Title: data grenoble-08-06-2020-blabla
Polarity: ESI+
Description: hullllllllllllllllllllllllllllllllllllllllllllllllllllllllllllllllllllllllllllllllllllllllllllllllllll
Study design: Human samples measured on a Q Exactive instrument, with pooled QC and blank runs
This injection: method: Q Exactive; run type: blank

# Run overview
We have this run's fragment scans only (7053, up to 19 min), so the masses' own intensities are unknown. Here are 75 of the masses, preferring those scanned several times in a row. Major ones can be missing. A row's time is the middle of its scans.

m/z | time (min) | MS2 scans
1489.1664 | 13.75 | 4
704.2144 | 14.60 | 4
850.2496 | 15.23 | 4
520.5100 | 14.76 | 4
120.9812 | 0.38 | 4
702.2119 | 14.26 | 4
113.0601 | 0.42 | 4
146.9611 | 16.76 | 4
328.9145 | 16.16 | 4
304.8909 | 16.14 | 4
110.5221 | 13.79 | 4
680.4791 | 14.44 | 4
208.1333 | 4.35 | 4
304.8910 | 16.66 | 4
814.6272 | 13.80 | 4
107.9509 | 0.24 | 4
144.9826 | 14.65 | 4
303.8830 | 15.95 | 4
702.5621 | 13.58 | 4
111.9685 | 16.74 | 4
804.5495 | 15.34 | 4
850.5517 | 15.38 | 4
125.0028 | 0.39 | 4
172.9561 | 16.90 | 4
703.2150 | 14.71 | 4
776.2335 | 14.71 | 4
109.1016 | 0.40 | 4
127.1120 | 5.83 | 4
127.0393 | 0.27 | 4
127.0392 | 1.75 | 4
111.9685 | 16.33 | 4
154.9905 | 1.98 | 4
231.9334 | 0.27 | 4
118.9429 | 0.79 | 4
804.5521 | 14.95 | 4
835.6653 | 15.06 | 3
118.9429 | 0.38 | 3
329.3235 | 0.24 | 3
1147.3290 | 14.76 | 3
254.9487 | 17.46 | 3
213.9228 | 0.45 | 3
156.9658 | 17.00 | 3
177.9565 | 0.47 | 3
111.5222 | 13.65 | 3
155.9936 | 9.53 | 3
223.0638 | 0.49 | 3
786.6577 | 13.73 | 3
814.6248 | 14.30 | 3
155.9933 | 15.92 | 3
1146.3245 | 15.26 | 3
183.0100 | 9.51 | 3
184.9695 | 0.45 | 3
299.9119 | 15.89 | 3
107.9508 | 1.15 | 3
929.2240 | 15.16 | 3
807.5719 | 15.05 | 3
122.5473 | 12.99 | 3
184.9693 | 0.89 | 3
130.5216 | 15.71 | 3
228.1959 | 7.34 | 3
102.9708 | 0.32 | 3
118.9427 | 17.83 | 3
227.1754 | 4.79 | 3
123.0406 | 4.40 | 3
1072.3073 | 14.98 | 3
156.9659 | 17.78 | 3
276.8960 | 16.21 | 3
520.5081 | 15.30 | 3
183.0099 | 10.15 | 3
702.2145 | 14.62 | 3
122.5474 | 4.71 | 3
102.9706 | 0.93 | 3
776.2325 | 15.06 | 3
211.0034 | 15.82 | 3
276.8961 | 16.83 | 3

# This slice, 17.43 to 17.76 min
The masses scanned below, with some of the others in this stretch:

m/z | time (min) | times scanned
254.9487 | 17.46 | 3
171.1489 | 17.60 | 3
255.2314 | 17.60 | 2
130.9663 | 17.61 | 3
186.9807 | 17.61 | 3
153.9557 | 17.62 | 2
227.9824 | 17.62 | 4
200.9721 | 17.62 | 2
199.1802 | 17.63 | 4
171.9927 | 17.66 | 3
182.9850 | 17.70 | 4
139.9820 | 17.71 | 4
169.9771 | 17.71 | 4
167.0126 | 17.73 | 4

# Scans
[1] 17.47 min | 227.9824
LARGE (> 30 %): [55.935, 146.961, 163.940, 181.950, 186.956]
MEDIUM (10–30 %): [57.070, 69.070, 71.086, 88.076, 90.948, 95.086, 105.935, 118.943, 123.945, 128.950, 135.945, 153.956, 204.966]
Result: Reads as inorganic or metal-containing ion. (p = 0.80)

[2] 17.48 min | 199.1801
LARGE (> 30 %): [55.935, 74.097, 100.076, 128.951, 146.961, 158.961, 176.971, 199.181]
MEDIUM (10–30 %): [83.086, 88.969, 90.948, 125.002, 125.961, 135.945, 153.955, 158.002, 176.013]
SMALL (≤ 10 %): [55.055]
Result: Ion formula probably C11H23N2O+. The call may need more than this one scan. Much of the strong signal is not assigned to this ion.

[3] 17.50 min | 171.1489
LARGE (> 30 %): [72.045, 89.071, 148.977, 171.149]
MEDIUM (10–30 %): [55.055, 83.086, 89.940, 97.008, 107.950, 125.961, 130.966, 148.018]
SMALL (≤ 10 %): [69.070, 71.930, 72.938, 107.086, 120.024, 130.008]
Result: Tentatively 3-Cyclohexyl-1,1-dimethylurea, CN(C)C(=O)NC1CCCCC1 or a related isomer (C9H18N2O, [M+H]+). (p = 0.58).
Fragment ions: 55.055 C4H7+; 69.070 C5H9+; 72.045 C3H6NO+; 83.086 C6H11+; 89.071 C3H9N2O+; 107.086 C8H11+; 171.149 C9H19N2O+ precursor
Ranked candidates for C9H18N2O [M+H]+: 3-Cyclohexyl-1,1-dimethylurea, CN(C)C(=O)NC1CCCCC1: 28%; none of these: 72%

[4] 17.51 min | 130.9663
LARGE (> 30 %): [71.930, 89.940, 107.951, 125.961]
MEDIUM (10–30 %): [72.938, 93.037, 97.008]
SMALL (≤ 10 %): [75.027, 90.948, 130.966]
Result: Reads as inorganic or metal-containing ion. (p = 0.80)

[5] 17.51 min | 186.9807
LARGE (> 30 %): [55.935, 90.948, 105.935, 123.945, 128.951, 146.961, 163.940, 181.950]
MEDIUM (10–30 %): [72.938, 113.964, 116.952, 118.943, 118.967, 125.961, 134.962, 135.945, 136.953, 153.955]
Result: Reads as inorganic or metal-containing ion. (p = 0.80)

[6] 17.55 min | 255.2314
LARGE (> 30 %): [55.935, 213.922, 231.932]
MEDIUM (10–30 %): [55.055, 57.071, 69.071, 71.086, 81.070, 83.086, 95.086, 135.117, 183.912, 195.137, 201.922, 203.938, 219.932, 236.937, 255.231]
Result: Composition C16H31O2+; not identified further. Much of the strong signal is not assigned to this ion.

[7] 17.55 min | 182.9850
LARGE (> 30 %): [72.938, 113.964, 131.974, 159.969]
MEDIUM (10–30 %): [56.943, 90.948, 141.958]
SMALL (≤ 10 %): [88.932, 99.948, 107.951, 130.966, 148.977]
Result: Reads as inorganic or metal-containing ion. (p = 0.80)

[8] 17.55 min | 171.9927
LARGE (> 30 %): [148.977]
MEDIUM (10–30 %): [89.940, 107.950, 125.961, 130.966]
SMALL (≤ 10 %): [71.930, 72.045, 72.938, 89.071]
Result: Reads as inorganic or metal-containing ion. (p = 0.80)

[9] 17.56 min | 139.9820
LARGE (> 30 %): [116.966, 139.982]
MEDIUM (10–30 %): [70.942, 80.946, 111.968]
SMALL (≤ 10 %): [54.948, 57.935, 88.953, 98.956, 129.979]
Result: Reads as inorganic or metal-containing ion. (p = 0.80)

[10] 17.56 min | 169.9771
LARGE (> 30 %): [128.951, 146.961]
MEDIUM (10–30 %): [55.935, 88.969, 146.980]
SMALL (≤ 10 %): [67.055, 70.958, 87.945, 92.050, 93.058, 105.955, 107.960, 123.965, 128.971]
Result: Reads as inorganic or metal-containing ion. (p = 0.80)

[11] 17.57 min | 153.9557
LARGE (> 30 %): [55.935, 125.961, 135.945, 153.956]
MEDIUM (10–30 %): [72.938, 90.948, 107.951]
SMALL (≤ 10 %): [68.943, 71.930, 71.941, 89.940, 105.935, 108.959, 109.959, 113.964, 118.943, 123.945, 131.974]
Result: Reads as inorganic or metal-containing ion. (p = 0.80)

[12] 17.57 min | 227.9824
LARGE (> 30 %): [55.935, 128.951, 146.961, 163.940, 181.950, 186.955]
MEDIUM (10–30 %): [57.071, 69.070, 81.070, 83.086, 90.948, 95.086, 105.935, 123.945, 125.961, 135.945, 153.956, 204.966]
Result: Reads as inorganic or metal-containing ion. (p = 0.80)

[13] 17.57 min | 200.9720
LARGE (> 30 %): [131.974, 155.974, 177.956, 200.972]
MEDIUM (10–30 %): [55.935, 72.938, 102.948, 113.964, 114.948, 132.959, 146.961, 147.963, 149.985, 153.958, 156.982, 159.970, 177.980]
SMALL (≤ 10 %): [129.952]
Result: Reads as inorganic or metal-containing ion. (p = 0.80)

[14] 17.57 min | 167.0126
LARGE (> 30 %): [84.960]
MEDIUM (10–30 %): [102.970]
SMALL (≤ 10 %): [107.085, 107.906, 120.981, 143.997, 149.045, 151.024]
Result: Reads as inorganic or metal-containing ion. (p = 0.80)

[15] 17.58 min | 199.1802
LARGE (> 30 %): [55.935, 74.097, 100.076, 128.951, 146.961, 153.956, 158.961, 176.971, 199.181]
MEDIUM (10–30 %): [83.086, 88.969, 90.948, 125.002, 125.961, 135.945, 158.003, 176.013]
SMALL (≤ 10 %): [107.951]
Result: Ion formula probably C11H23N2O+. The call may need more than this one scan. Much of the strong signal is not assigned to this ion.

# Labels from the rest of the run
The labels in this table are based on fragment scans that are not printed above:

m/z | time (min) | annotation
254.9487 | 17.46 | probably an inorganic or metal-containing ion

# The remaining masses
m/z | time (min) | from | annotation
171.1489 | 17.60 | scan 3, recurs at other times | tentatively 3-Cyclohexyl-1,1-dimethylurea or an isomer, C9H18N2O [M+H]+ (perhaps background, or a peak's tail)
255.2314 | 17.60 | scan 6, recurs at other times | probably C16H31O2+ (the spectrum may be mixed) (perhaps background, or a peak's tail)
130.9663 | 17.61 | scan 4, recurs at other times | probably an inorganic or metal-containing ion (perhaps background, or a peak's tail)
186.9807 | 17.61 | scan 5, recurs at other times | probably an inorganic or metal-containing ion (perhaps background, or a peak's tail)
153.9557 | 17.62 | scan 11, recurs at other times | probably an inorganic or metal-containing ion (perhaps background, or a peak's tail)
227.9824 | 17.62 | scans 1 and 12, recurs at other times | probably an inorganic or metal-containing ion (perhaps background, or a peak's tail)
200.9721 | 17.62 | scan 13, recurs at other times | probably an inorganic or metal-containing ion (perhaps background, or a peak's tail)
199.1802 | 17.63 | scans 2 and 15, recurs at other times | tentatively C11H23N2O+ (the spectrum may be mixed) (perhaps background, or a peak's tail)
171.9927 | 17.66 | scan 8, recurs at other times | probably an inorganic or metal-containing ion (perhaps background, or a peak's tail)
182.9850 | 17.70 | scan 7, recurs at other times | probably an inorganic or metal-containing ion (perhaps background, or a peak's tail)
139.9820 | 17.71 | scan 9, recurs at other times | probably an inorganic or metal-containing ion (perhaps background, or a peak's tail)
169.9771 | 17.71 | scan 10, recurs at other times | probably an inorganic or metal-containing ion (perhaps background, or a peak's tail)
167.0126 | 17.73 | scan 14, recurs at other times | probably an inorganic or metal-containing ion (perhaps background, or a peak's tail)